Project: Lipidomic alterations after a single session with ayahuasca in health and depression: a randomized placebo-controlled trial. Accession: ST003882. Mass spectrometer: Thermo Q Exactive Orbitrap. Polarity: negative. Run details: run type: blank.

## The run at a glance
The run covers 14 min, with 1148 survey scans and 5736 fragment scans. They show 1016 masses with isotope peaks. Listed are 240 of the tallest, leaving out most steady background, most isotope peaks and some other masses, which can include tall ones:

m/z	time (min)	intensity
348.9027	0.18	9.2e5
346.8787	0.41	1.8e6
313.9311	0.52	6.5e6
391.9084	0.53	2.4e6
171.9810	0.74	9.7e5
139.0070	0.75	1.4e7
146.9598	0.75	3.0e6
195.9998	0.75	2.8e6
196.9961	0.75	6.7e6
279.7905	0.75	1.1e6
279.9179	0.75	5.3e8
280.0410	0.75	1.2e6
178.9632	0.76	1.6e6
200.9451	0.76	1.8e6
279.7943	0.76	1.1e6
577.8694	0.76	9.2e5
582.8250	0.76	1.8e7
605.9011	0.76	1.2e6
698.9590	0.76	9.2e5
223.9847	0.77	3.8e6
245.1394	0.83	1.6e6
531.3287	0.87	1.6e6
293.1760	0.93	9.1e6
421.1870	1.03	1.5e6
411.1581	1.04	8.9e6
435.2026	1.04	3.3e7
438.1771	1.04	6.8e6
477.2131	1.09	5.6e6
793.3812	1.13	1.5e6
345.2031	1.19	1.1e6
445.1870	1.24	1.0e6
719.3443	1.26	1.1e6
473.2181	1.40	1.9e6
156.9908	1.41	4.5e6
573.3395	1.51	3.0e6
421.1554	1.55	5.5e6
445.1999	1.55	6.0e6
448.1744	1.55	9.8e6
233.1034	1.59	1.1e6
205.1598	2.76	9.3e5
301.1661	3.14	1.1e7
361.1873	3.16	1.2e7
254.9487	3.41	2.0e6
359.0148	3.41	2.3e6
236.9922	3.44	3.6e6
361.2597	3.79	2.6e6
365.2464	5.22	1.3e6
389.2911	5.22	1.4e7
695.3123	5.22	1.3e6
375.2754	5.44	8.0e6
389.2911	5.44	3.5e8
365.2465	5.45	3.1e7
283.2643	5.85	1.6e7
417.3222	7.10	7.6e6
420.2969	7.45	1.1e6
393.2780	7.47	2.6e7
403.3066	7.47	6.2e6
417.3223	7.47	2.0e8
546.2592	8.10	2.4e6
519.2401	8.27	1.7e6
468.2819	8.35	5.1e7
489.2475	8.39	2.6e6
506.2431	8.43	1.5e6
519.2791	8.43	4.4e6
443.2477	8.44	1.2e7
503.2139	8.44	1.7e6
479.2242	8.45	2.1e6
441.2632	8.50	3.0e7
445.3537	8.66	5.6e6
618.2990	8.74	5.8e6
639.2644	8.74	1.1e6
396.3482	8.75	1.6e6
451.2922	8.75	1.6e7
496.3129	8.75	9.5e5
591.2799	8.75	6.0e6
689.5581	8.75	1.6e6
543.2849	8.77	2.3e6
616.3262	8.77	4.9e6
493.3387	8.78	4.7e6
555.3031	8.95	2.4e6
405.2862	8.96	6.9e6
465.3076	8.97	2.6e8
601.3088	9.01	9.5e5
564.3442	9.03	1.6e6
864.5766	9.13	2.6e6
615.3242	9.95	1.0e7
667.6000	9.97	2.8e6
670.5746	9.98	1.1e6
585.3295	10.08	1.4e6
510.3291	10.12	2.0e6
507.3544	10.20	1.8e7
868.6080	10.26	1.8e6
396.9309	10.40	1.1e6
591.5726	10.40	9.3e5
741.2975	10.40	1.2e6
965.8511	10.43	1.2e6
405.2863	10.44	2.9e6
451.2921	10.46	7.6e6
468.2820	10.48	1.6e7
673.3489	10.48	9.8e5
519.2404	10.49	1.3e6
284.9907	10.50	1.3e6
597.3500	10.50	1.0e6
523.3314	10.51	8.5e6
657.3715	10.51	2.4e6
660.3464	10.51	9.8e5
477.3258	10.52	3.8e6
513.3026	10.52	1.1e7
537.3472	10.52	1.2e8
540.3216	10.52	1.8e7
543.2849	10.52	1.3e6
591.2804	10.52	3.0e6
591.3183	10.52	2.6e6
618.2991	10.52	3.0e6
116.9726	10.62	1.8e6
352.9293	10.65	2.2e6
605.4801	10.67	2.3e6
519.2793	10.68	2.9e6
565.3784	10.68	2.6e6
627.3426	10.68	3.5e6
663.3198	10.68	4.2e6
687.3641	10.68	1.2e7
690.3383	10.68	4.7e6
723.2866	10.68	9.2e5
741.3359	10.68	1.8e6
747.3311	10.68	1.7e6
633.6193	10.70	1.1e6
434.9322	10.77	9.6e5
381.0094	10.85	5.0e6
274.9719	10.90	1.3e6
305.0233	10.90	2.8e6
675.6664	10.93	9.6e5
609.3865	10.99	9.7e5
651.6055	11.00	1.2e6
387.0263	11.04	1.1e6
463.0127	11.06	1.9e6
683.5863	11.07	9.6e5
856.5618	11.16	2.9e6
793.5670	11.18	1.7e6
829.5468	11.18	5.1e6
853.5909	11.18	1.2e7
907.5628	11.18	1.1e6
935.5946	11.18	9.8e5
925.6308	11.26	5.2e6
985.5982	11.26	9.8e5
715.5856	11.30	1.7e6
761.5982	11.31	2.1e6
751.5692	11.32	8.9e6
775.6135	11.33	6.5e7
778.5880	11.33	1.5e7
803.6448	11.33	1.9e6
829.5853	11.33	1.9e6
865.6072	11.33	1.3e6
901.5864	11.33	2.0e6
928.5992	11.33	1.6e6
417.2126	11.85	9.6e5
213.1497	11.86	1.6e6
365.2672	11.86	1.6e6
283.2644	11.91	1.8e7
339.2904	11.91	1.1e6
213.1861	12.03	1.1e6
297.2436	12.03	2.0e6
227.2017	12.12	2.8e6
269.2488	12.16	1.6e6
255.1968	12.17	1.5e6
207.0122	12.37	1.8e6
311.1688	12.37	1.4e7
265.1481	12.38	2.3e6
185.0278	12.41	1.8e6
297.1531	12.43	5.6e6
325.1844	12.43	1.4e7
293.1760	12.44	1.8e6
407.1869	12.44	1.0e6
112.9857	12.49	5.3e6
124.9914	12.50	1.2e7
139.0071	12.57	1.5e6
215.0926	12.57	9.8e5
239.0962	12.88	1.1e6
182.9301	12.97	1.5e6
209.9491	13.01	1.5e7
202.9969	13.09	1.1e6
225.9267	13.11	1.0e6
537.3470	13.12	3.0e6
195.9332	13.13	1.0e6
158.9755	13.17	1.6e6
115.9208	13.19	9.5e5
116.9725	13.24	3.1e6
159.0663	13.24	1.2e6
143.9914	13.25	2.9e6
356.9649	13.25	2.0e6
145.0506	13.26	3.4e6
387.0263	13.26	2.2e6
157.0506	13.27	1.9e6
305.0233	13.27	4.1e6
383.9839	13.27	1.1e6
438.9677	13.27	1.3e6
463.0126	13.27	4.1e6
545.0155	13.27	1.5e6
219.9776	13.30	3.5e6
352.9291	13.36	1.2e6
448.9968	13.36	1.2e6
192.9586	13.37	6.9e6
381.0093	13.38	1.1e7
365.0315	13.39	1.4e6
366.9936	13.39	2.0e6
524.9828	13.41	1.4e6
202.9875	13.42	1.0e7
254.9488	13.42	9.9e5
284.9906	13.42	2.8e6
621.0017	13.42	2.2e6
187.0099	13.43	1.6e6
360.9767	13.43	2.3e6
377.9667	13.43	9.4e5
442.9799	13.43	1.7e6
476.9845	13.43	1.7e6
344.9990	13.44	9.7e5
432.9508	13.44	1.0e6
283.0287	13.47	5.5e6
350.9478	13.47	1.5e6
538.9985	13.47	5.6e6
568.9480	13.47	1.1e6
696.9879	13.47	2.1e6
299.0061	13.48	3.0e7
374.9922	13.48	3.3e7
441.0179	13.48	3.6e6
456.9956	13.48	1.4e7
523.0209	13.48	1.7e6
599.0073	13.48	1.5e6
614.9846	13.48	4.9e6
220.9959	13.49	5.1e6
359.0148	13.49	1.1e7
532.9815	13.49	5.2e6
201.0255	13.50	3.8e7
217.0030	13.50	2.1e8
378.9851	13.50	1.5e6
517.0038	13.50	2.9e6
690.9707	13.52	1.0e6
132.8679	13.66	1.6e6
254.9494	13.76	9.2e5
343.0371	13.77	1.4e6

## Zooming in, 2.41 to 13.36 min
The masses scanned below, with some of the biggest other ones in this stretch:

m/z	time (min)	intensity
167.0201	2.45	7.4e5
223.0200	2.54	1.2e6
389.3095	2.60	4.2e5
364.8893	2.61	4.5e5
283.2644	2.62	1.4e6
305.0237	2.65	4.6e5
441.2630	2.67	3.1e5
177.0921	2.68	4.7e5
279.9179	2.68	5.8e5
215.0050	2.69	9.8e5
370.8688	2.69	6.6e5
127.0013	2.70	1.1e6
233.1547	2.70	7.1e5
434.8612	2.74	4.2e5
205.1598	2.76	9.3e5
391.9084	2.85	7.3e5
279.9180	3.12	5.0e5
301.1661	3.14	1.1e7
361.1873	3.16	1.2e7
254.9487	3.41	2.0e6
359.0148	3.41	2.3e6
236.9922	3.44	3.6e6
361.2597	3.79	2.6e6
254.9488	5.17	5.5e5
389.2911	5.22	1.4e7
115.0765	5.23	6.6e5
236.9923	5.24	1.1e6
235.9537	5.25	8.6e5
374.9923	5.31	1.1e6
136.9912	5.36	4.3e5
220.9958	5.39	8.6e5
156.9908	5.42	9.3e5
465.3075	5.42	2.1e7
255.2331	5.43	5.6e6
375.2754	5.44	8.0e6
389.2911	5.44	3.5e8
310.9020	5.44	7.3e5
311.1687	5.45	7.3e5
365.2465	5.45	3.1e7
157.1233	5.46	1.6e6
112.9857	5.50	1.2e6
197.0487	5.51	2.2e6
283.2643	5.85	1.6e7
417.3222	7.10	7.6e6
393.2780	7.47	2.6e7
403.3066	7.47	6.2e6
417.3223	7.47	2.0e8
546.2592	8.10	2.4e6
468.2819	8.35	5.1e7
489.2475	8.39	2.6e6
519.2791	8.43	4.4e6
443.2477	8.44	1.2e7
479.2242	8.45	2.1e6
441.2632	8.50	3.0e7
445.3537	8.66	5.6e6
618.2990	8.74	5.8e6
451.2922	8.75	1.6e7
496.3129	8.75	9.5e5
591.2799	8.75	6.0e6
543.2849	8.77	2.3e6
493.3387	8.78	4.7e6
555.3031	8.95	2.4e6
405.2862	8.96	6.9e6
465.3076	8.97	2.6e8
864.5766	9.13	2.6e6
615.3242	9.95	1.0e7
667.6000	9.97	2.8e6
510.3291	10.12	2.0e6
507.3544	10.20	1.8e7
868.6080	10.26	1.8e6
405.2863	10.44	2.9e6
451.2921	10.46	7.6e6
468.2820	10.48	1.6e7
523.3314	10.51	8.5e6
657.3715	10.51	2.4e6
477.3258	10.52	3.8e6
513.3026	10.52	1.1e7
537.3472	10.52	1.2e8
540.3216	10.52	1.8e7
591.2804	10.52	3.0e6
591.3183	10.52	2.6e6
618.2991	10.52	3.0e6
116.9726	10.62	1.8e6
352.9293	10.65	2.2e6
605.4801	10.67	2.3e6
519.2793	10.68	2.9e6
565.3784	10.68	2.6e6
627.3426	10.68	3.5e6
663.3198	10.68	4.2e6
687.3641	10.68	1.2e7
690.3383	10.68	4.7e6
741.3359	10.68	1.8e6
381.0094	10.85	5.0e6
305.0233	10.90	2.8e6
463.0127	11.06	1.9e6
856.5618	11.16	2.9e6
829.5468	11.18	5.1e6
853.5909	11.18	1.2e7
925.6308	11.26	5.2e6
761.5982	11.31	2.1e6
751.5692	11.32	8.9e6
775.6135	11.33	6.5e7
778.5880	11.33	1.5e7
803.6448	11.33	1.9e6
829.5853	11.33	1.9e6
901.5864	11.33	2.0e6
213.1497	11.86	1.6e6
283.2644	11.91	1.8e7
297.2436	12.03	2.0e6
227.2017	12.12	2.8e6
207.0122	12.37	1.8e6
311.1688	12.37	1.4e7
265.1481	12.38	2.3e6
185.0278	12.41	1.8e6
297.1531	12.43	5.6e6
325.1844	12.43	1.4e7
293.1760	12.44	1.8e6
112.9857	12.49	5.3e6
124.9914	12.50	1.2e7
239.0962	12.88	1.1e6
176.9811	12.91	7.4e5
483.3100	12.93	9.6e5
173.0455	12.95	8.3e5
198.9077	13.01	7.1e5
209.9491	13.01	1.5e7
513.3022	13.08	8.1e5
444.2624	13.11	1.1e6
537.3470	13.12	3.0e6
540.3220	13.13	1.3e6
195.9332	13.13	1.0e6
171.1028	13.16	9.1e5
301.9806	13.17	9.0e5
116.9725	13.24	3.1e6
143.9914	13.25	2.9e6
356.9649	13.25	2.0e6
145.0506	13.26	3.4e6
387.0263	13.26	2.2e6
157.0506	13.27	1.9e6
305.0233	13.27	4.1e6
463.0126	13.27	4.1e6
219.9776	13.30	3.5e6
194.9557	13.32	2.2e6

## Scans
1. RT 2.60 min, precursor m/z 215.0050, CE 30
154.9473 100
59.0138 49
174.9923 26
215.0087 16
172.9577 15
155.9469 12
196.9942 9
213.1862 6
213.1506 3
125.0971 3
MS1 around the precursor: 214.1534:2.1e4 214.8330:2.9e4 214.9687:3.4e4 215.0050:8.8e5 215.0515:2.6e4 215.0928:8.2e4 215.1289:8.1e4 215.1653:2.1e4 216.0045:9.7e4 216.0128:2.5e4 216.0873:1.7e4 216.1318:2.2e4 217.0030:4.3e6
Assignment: Ranked ion formulas (unconfirmed): C7H8N2O2PS- 0.09. Precursor loses C3H6 to 172.9577.

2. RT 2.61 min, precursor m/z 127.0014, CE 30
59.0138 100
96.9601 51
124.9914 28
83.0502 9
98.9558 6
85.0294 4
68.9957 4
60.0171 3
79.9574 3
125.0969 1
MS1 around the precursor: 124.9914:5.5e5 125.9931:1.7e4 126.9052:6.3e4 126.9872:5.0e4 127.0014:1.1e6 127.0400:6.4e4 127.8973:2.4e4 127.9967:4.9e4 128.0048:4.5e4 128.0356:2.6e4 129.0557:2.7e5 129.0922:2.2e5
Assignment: Fragments with one fitting formula: 59.0138 C2H3O2-.

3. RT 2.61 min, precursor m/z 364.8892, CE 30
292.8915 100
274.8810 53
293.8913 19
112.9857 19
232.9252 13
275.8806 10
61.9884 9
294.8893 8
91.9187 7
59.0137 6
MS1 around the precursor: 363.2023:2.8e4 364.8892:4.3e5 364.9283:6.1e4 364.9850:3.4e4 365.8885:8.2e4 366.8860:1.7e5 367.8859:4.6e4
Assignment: Reads as inorganic or metal-containing ion.

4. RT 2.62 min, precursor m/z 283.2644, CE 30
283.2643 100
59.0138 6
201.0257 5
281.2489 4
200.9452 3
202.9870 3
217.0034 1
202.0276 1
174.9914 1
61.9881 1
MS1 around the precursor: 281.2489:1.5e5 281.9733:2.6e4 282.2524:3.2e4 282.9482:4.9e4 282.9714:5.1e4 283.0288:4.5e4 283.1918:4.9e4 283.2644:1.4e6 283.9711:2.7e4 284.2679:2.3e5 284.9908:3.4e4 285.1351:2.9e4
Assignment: The ion is C18H35O2-.

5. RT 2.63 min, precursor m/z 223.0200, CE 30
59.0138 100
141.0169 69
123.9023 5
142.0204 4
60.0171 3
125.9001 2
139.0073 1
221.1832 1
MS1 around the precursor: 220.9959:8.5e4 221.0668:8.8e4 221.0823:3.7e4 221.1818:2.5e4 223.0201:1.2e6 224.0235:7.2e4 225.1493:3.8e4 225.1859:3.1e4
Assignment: Reads as salt cluster ion (C6H9O6Na2-).

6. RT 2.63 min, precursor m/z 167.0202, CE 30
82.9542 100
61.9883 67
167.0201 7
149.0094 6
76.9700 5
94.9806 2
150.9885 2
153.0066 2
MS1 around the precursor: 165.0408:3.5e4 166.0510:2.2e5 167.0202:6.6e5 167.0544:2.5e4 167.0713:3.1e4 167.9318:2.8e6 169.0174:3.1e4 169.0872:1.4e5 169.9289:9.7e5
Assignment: Reads as magnesium adduct ion (MgC3H10NO3Cl-).

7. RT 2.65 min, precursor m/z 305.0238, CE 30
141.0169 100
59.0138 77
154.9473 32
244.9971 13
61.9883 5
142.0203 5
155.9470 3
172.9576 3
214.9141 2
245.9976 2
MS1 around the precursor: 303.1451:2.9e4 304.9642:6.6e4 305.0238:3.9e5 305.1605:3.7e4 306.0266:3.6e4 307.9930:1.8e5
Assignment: Reads as salt cluster ion (C8H12O8Na3-).

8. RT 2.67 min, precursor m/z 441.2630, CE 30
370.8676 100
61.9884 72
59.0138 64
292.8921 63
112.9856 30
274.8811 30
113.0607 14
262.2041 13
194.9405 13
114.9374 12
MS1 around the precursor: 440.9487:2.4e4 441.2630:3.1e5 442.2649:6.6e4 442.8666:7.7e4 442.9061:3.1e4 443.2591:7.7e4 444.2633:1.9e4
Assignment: Fragments with one fitting formula: 113.0607 C6H9O2-, 59.0138 C2H3O2-.

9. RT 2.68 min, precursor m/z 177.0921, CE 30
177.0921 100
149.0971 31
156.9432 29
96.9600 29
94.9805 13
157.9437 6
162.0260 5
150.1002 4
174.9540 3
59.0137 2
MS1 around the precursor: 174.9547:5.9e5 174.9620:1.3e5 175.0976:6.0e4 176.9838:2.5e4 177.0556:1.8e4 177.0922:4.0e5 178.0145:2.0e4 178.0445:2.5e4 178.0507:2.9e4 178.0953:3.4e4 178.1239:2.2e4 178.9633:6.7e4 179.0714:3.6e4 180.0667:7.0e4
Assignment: Assigned product ions: 149.0971 C10H13O-, 59.0137 C2H3O2-. Likely formula C11H14O2 ([M-H]-, ion C11H13O2-).

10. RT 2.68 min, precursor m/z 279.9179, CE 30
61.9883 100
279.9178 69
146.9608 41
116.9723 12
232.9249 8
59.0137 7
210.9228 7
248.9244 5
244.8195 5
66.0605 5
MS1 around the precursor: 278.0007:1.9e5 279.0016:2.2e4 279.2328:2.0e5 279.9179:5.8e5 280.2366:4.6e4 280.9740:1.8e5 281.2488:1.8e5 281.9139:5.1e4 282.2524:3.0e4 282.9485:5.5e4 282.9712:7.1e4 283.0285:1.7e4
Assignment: The ion is C2F6NO4S2-.

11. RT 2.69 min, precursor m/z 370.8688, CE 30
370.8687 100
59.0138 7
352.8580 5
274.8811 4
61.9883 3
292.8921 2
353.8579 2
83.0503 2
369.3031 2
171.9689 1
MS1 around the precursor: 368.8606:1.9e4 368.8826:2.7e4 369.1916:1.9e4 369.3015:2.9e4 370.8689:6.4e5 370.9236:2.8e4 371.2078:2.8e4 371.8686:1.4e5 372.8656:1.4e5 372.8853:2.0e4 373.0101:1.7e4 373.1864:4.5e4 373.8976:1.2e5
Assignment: Reads as salt cluster ion (C2H4N2O10Cl2Na2K-).

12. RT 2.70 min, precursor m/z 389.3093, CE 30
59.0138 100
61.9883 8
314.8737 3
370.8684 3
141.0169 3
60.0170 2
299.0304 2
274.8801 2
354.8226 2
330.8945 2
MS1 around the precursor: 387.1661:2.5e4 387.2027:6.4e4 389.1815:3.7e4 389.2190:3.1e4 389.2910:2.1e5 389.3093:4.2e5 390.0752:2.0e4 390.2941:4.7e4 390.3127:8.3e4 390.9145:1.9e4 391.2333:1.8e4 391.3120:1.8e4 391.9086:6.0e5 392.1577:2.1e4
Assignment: Ranked ion formulas (unconfirmed): C22H45O3S- 0.15. Fragments with one fitting formula: 59.0138 C2H3O2-.

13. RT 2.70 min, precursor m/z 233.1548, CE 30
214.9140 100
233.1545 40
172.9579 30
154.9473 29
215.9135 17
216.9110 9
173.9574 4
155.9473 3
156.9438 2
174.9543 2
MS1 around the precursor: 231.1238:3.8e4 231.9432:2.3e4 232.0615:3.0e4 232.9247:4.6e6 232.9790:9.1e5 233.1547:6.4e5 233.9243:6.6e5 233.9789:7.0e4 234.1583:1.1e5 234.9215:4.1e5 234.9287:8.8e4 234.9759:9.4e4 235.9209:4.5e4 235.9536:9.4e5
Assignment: Reads as inorganic or metal-containing ion. The spectrum may be mixed.

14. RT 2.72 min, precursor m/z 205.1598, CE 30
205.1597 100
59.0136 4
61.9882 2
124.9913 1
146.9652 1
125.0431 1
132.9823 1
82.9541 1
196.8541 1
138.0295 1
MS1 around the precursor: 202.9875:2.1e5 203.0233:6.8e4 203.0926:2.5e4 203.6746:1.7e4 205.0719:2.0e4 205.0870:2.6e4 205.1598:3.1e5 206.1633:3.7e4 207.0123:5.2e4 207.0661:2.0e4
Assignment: Ion formula probably C14H21O-. A better scan would help confirm this.

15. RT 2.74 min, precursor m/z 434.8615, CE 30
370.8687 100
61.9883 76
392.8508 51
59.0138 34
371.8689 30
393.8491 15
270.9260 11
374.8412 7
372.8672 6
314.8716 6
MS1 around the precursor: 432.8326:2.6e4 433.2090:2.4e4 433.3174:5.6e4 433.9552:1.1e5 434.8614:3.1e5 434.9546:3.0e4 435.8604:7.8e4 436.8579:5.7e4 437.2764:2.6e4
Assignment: Reads as inorganic or metal-containing ion.

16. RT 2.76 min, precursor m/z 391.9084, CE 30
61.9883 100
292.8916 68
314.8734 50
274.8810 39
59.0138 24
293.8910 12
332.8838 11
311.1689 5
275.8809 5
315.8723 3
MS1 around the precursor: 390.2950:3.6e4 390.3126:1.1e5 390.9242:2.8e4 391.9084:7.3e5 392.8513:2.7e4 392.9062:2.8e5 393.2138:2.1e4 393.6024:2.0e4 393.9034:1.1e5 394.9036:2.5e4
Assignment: Reads as inorganic or metal-containing ion.

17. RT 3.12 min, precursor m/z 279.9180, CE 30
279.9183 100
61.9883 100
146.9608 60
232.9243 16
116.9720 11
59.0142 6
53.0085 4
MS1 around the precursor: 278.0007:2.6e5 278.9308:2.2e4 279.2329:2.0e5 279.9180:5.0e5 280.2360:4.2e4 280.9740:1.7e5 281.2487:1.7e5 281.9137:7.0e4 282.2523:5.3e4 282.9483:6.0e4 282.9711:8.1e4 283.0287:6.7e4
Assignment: The ion is C2F6NO4S2-.

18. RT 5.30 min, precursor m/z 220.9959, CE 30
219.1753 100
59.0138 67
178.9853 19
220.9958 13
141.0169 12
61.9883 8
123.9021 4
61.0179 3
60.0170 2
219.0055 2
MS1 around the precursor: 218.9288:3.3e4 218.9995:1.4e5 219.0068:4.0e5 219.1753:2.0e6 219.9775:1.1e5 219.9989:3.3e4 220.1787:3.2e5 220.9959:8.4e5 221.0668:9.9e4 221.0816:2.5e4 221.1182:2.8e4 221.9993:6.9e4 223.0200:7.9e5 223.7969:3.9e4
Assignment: Precursor loses C2H2O to 178.9853. Fragments with one fitting formula: 59.0138 C2H3O2-.

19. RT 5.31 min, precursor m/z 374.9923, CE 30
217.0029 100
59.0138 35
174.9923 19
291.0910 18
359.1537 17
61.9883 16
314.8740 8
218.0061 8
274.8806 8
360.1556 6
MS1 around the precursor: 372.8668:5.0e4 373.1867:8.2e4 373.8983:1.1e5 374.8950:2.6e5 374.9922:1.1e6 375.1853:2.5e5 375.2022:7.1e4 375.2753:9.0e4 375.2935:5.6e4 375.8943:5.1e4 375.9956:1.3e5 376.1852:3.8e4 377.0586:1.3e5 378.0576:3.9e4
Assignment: Ranked ion formulas (unconfirmed): C12H5F2N2O10- 0.18. Fragments with one fitting formula: 59.0138 C2H3O2-.

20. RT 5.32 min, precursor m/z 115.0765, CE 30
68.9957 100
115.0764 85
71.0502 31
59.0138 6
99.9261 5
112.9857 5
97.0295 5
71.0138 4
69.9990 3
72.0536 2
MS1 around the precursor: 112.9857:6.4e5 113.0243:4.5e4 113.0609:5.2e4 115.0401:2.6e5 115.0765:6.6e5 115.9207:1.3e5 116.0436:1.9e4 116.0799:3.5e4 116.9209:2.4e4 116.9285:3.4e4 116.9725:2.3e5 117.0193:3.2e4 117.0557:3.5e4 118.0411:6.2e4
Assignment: Fragments: 71.0502 C4H7O-, 59.0138 C2H3O2-. Likely formula C6H12O2 ([M-H]-, ion C6H11O2-).

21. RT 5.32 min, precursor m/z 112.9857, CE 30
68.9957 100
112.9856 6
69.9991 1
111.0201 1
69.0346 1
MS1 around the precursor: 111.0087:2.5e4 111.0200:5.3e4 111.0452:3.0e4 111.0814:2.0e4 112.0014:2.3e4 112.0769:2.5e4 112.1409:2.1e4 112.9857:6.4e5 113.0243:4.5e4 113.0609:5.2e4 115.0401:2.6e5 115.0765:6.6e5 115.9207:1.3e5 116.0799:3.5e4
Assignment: [M-H]- of C2HF3O2; best candidate, uncertain: Trifluoroacetic acid, O=C(O)C(F)(F)F.
Possible structures for C2HF3O2 [M-H]- (probability):
  Trifluoroacetic acid, O=C(O)C(F)(F)F, p=0.69
  something else, p=0.31

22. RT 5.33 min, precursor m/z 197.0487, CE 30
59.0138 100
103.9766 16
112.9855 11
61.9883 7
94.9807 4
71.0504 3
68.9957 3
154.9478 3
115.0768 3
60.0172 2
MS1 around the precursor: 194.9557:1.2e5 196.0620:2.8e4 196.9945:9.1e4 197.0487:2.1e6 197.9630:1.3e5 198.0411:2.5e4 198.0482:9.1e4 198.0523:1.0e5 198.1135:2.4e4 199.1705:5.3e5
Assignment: Ranked ion formulas (unconfirmed): C6H13O5S- 0.61. Top candidate: [M-H]- of C6H14O5S. Fragments with one fitting formula: 59.0138 C2H3O2-.

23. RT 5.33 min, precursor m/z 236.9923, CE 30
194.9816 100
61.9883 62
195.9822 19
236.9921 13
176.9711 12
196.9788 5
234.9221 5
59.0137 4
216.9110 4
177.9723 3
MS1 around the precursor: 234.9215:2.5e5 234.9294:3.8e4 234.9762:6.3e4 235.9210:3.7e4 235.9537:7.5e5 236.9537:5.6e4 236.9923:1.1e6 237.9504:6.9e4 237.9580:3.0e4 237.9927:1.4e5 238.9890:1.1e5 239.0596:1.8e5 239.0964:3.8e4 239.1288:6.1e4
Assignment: Reads as inorganic or metal-containing ion.

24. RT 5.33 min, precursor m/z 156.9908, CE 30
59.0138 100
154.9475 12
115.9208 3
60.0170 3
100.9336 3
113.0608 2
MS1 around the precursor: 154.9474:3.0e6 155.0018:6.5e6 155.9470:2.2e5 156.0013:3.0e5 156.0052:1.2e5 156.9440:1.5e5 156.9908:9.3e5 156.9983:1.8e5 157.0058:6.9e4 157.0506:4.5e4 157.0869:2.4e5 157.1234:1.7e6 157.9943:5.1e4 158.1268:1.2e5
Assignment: Precursor loses H3PO4 to 59.0138. Fragments with one fitting formula: 59.0138 C2H3O2-. The spectrum may be mixed.

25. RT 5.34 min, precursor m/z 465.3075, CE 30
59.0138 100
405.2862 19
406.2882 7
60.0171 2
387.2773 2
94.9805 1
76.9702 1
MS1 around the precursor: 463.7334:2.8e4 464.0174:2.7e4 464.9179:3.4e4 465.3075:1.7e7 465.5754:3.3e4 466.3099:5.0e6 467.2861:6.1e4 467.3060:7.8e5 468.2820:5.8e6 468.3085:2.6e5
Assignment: Ranked ion formulas (unconfirmed): C23H45O9- 0.83. Precursor loses C2H4O2 to 405.2862. Fragments with one fitting formula: 59.0138 C2H3O2-.

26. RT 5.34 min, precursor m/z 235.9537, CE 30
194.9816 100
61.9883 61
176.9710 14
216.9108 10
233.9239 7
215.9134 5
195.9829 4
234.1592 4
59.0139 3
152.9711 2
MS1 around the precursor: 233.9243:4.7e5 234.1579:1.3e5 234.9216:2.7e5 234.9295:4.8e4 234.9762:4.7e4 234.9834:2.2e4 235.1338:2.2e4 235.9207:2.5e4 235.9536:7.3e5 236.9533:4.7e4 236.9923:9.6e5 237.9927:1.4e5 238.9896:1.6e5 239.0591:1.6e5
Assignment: Reads as inorganic or metal-containing ion.

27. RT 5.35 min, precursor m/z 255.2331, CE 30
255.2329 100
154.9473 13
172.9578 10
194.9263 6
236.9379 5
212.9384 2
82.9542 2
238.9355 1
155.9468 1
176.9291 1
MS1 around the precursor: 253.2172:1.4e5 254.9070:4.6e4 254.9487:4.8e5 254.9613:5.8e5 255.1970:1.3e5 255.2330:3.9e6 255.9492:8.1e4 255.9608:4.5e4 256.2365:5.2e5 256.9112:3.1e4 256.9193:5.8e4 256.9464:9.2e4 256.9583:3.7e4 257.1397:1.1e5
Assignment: The ion is C16H31O2-.

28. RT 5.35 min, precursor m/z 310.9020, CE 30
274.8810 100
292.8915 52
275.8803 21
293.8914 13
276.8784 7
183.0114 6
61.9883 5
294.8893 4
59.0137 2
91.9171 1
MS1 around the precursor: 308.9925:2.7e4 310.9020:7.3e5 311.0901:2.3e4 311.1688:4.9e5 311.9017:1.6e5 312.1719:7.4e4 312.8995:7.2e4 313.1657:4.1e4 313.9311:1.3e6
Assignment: Reads as inorganic or metal-containing ion.

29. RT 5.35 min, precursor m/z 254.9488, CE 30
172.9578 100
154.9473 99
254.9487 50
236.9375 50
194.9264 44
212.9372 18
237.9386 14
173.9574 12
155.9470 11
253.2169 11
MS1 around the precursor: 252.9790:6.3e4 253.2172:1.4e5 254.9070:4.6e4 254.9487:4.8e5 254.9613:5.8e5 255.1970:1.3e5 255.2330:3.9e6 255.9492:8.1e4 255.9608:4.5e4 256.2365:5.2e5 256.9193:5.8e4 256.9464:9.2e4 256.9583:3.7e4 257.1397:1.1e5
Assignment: Reads as inorganic or metal-containing ion. The spectrum may be mixed.

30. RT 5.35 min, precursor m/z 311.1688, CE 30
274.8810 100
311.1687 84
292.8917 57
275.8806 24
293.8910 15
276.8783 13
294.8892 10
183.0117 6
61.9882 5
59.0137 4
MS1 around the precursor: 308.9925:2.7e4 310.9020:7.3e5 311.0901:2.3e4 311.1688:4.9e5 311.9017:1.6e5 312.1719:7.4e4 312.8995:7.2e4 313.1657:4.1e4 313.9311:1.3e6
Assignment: Likely formula C17H28O3S ([M-H]-, ion C17H27O3S-). Much of the strong signal is not assigned to this ion. The spectrum may be mixed.

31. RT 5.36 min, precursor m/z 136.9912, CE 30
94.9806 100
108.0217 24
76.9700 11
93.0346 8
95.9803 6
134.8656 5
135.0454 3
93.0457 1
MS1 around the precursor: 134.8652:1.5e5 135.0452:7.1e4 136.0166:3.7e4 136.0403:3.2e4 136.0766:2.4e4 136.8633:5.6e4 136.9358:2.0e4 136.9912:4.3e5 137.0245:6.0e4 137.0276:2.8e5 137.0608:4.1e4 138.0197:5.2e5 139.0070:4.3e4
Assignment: Reads as inorganic or metal-containing ion. The spectrum may be mixed.

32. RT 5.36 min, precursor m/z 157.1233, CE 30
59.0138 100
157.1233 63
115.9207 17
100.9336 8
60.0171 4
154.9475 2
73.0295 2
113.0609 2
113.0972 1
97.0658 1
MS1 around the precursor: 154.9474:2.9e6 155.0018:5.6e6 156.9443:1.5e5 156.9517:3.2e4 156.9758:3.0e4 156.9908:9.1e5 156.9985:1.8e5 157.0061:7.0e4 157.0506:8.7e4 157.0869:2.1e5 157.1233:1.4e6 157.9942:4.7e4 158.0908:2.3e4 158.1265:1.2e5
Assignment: [M-H]- of C9H18O2; best candidate, uncertain: Heptyl acetate, CCCCCCCOC(C)=O. The spectrum may be mixed.
Possible structures for C9H18O2 [M-H]- (probability):
  Heptyl acetate, CCCCCCCOC(C)=O, p=0.66
  something else, p=0.34

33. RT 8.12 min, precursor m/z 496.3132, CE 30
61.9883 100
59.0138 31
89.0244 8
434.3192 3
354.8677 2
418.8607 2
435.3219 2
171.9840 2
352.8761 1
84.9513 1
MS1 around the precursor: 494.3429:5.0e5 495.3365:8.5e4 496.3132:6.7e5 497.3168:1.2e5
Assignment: Assigned ions: 89.0244 C3H5O3-, 59.0138 C2H3O2-. Level 4: C23H46NO10-.

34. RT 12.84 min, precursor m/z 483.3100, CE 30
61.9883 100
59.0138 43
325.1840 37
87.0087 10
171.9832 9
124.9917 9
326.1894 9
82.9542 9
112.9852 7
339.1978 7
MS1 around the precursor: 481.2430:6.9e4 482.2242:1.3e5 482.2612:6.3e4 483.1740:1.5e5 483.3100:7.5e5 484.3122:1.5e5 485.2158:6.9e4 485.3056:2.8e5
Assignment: Fragments with one fitting formula: 87.0087 C3H3O3-, 59.0138 C2H3O2-.

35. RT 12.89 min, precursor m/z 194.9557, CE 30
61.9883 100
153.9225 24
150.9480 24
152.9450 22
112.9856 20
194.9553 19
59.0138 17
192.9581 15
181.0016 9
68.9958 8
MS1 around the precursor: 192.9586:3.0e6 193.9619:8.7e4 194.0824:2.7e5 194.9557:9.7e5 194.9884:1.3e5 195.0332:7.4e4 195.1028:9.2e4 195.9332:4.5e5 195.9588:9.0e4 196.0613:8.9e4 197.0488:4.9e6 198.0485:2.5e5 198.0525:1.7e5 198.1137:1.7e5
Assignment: Precursor loses C2H2O to 152.9450.

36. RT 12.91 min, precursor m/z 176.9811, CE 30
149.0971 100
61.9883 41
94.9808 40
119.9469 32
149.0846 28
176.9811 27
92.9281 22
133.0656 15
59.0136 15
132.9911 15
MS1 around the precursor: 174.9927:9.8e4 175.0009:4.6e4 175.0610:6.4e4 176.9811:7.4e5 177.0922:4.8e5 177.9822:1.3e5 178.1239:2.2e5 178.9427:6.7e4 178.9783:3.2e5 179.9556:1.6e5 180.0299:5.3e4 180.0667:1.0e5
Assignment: Precursor loses CO2 to 132.9911.

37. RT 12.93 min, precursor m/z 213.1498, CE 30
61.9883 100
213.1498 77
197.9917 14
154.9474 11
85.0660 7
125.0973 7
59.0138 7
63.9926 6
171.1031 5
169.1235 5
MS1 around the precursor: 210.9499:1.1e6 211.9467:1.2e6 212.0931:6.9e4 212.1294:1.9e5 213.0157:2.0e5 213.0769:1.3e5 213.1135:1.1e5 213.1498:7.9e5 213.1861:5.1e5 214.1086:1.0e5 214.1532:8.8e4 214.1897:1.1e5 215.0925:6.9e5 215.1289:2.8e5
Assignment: Fragment formulas: 125.0973 C8H13O-, 85.0660 C5H9O-, 59.0138 C2H3O2-. Ion formula probably C12H21O3-. The spectrum may be mixed.

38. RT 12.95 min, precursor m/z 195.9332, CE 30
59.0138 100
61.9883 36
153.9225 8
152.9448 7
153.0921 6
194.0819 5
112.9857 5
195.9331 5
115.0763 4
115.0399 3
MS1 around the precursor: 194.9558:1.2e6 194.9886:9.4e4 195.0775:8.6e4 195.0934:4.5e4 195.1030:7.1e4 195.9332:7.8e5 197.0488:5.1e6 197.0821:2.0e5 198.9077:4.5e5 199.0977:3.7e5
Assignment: Unassigned.

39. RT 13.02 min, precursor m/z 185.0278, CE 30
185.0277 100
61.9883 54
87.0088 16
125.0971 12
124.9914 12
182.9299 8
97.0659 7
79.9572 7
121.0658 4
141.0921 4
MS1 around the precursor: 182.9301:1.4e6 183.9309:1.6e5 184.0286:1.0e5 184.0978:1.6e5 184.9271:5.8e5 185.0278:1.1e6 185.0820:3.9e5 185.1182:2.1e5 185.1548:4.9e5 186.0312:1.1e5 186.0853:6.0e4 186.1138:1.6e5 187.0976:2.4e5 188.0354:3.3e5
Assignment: Assigned product ions: 121.0658 C8H9O-, 97.0659 C6H9O-, 87.0088 C3H3O3-. Ion formula probably C8H9O3S-. The spectrum may be mixed.

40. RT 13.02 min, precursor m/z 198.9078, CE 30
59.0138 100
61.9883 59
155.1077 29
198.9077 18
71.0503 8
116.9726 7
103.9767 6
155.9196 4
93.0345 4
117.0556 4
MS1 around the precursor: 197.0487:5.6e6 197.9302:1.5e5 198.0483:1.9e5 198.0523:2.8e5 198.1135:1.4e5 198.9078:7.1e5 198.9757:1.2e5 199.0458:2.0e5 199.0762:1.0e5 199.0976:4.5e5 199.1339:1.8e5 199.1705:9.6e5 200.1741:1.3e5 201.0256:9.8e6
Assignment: Unknown. The spectrum may be mixed.

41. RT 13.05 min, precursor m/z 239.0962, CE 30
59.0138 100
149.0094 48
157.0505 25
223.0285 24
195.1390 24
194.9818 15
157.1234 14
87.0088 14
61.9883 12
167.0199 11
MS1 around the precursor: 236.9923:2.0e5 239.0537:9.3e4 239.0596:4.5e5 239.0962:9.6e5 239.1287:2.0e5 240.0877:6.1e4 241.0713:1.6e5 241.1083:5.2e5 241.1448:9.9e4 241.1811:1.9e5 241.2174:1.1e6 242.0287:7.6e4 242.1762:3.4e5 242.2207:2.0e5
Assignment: Fragments with one fitting formula: 157.1234 C9H17O2-, 59.0138 C2H3O2-.

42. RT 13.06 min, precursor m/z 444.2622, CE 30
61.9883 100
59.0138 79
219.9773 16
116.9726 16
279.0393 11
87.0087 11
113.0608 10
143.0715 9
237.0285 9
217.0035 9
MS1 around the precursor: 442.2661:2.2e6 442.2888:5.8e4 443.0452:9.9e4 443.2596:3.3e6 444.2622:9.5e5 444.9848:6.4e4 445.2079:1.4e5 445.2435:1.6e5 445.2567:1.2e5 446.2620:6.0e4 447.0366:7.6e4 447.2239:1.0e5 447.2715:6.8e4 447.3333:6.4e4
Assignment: Fragments with one fitting formula: 143.0715 C7H11O3-, 113.0608 C6H9O2-, 87.0087 C3H3O3-, 59.0138 C2H3O2-.

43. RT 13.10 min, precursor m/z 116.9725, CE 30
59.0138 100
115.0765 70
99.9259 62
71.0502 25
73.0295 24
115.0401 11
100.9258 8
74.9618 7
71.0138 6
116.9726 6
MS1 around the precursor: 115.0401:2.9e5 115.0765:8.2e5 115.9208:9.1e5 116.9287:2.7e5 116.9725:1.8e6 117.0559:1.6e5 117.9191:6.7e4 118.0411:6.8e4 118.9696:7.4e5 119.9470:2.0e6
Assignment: Not annotated.

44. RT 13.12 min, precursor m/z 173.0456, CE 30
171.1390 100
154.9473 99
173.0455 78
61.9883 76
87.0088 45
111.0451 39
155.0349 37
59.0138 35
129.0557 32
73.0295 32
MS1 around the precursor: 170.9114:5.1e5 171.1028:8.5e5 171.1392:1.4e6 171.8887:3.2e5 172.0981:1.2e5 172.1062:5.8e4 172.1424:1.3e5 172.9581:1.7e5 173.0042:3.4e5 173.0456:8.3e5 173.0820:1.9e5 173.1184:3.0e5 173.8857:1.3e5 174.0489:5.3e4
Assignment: Peaks explained: 155.0349 C7H7O4-, 111.0451 C6H7O2-, 87.0088 C3H3O3-, 59.0138 C2H3O2-. Ion formula probably C7H9O5-. The spectrum may be mixed.

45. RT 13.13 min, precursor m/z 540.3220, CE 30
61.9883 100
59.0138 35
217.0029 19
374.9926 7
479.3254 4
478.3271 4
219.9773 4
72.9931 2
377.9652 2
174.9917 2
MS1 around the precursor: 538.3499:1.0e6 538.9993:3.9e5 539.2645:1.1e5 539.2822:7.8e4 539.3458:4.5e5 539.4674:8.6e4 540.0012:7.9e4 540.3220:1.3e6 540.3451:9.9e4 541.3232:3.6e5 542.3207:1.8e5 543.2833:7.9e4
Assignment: Ranked ion formulas (unconfirmed): C25H50NO9S- 0.36. Fragments with one fitting formula: 59.0138 C2H3O2-.

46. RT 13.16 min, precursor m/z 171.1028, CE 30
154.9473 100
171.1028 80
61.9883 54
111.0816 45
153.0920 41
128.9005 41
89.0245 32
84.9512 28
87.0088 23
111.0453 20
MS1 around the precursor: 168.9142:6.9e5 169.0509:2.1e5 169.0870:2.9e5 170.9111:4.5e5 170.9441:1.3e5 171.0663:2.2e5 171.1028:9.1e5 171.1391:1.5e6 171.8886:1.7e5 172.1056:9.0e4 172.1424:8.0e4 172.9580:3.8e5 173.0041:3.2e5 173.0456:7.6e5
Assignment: Peaks explained: 153.0920 C9H13O2-, 111.0816 C7H11O-, 111.0453 C6H7O2-, 89.0245 C3H5O3-, 87.0088 C3H3O3-. The ion is C9H15O3-. The spectrum may be mixed.

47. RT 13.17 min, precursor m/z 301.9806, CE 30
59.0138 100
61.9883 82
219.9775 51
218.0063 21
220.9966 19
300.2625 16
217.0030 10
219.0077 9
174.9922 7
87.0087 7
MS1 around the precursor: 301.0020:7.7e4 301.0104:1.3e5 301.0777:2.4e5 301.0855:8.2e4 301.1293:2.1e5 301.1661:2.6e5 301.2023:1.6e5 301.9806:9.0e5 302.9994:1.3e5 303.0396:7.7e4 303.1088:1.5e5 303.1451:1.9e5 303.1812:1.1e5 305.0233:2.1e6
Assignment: Fragments with one fitting formula: 87.0087 C3H3O3-, 59.0138 C2H3O2-.

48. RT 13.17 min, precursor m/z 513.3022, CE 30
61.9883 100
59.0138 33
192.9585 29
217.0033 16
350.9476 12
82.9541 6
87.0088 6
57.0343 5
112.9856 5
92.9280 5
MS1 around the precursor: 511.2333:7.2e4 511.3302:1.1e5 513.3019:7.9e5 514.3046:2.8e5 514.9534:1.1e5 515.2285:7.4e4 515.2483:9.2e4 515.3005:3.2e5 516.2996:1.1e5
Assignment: Fragments with one fitting formula: 87.0088 C3H3O3-, 59.0138 C2H3O2-, 57.0343 C3H5O-.

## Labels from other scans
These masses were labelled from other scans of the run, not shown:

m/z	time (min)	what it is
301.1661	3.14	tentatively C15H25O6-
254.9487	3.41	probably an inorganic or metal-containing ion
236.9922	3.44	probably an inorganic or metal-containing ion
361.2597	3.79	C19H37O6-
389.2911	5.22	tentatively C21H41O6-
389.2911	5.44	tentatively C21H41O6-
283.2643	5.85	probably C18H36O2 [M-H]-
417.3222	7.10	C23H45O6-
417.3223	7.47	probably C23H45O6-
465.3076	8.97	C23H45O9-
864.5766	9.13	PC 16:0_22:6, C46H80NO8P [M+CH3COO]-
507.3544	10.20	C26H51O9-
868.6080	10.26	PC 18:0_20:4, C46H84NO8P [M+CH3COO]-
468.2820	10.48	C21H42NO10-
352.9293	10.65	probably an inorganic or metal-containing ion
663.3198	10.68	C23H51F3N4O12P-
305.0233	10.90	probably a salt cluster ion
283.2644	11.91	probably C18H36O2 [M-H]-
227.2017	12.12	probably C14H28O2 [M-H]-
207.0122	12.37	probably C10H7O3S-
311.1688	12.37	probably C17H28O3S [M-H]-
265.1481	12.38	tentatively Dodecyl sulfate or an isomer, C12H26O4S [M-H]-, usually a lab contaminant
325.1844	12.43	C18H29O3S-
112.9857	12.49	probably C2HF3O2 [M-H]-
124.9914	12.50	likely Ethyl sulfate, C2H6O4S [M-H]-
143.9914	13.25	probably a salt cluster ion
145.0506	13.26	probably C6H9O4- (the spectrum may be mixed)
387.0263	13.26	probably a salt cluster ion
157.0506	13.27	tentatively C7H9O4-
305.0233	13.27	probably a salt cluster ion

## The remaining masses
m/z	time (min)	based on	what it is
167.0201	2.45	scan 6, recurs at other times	probably a magnesium adduct ion (perhaps background, or a peak's tail)
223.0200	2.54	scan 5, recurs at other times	probably a salt cluster ion (perhaps background, or a peak's tail)
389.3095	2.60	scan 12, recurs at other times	unassigned (perhaps background, or a peak's tail)
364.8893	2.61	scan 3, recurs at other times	probably an inorganic or metal-containing ion (perhaps background, or a peak's tail)
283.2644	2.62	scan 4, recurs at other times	probably C18H35O2- (perhaps background, or a peak's tail)
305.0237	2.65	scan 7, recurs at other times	probably a salt cluster ion (perhaps background, or a peak's tail)
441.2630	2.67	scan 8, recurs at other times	unassigned (perhaps background, or a peak's tail)
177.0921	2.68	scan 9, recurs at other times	probably C11H14O2 [M-H]- (perhaps background, or a peak's tail)
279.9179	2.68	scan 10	C2F6NO4S2-
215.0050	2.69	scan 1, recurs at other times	unassigned (perhaps background, or a peak's tail)
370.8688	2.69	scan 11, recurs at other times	probably a salt cluster ion (perhaps background, or a peak's tail)
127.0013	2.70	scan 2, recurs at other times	unassigned (perhaps background, or a peak's tail)
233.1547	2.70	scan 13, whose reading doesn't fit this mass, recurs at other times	unassigned (perhaps background, or a peak's tail)
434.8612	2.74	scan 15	probably an inorganic or metal-containing ion
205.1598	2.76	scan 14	tentatively C14H21O-
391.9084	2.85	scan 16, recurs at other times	probably an inorganic or metal-containing ion (perhaps background, or a peak's tail)
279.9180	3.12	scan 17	C2F6NO4S2-
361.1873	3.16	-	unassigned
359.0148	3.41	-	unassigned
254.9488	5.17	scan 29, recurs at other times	probably an inorganic or metal-containing ion (perhaps background, or a peak's tail)
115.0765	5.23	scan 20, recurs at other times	probably C6H12O2 [M-H]- (perhaps background, or a peak's tail)
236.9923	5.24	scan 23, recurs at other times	probably an inorganic or metal-containing ion (perhaps background, or a peak's tail)
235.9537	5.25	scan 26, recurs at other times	probably an inorganic or metal-containing ion (perhaps background, or a peak's tail)
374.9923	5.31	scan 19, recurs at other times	unassigned (perhaps background, or a peak's tail)
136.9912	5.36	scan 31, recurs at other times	probably an inorganic or metal-containing ion (perhaps background, or a peak's tail)
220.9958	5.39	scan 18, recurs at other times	unassigned (perhaps background, or a peak's tail)
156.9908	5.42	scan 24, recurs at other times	unassigned (perhaps background, or a peak's tail)
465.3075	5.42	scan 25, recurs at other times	unassigned (perhaps background, or a peak's tail)
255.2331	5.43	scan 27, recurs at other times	probably C16H31O2- (perhaps background, or a peak's tail)
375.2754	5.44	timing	probably [M+HCOO]- of the molecule that gives 389.2911 (tentatively C19H38O4)
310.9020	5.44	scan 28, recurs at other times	probably an inorganic or metal-containing ion (perhaps background, or a peak's tail)
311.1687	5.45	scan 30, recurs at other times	probably C17H28O3S [M-H]- (the spectrum may be mixed) (perhaps background, or a peak's tail)
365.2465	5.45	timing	probably [M+Cl]- of the molecule that gives 389.2911 (tentatively C19H38O4)
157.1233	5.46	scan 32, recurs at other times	tentatively Heptyl acetate, C9H18O2 [M-H]- (the spectrum may be mixed) (perhaps background, or a peak's tail)
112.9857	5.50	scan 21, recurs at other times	tentatively Trifluoroacetic acid, C2HF3O2 [M-H]-, usually a lab contaminant (perhaps background, or a peak's tail)
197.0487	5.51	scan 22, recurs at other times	unassigned (perhaps background, or a peak's tail)
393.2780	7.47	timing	probably [M+Cl]- of the molecule that gives 417.3223 (C21H42O4)
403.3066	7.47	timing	probably [M+HCOO]- of the molecule that gives 417.3223 (C21H42O4)
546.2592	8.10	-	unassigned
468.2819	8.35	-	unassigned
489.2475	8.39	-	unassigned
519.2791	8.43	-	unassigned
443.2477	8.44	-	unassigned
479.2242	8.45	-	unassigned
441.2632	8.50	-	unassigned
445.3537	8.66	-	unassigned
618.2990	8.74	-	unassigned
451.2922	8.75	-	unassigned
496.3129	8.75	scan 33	C23H46NO10-
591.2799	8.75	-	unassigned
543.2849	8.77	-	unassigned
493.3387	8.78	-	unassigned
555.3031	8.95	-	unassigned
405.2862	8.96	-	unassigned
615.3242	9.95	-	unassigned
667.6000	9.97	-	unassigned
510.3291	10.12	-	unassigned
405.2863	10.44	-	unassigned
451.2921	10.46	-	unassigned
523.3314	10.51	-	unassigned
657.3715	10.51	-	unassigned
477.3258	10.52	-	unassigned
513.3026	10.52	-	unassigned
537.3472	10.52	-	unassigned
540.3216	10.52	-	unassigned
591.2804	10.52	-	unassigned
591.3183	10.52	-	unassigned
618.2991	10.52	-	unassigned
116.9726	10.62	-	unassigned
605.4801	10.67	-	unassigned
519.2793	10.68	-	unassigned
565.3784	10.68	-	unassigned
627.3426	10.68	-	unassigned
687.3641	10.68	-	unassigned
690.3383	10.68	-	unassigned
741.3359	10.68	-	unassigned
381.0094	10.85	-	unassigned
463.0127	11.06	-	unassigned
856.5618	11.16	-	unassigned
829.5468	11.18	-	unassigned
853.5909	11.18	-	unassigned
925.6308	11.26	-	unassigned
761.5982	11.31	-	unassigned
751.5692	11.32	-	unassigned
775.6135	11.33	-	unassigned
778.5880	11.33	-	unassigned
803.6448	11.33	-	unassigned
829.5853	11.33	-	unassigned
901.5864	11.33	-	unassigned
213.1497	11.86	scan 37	tentatively C12H21O3- (the spectrum may be mixed)
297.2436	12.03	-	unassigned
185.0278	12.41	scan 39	tentatively C8H9O3S- (the spectrum may be mixed)
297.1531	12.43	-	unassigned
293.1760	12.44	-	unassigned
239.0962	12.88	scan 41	unassigned
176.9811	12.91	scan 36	unassigned
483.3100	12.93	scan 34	unassigned
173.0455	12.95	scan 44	tentatively C7H9O5- (the spectrum may be mixed)
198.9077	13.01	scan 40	unassigned
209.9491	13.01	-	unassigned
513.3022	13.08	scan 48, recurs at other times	unassigned (perhaps background, or a peak's tail)
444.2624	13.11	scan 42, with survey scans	probably an isotope peak of 441.2632
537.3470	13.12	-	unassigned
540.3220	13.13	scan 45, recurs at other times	unassigned (perhaps background, or a peak's tail)
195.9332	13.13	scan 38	unassigned
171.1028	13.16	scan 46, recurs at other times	C9H15O3- (the spectrum may be mixed) (perhaps background, or a peak's tail)
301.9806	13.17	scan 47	unassigned
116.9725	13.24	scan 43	unassigned
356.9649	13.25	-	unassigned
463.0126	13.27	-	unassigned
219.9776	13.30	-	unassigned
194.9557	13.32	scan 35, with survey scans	probably an isotope peak of 192.9586

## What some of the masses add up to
- At 5.44 min, 3 masses probably come from one molecule, C19H38O4: 389.2911 [M+CH3COO]-, 375.2754 [M+HCOO]- and 365.2465 [M+Cl]-.
- At 7.47 min, 3 masses probably come from one molecule, C21H42O4: 417.3223 [M+CH3COO]-, 403.3066 [M+HCOO]- and 393.2780 [M+Cl]-.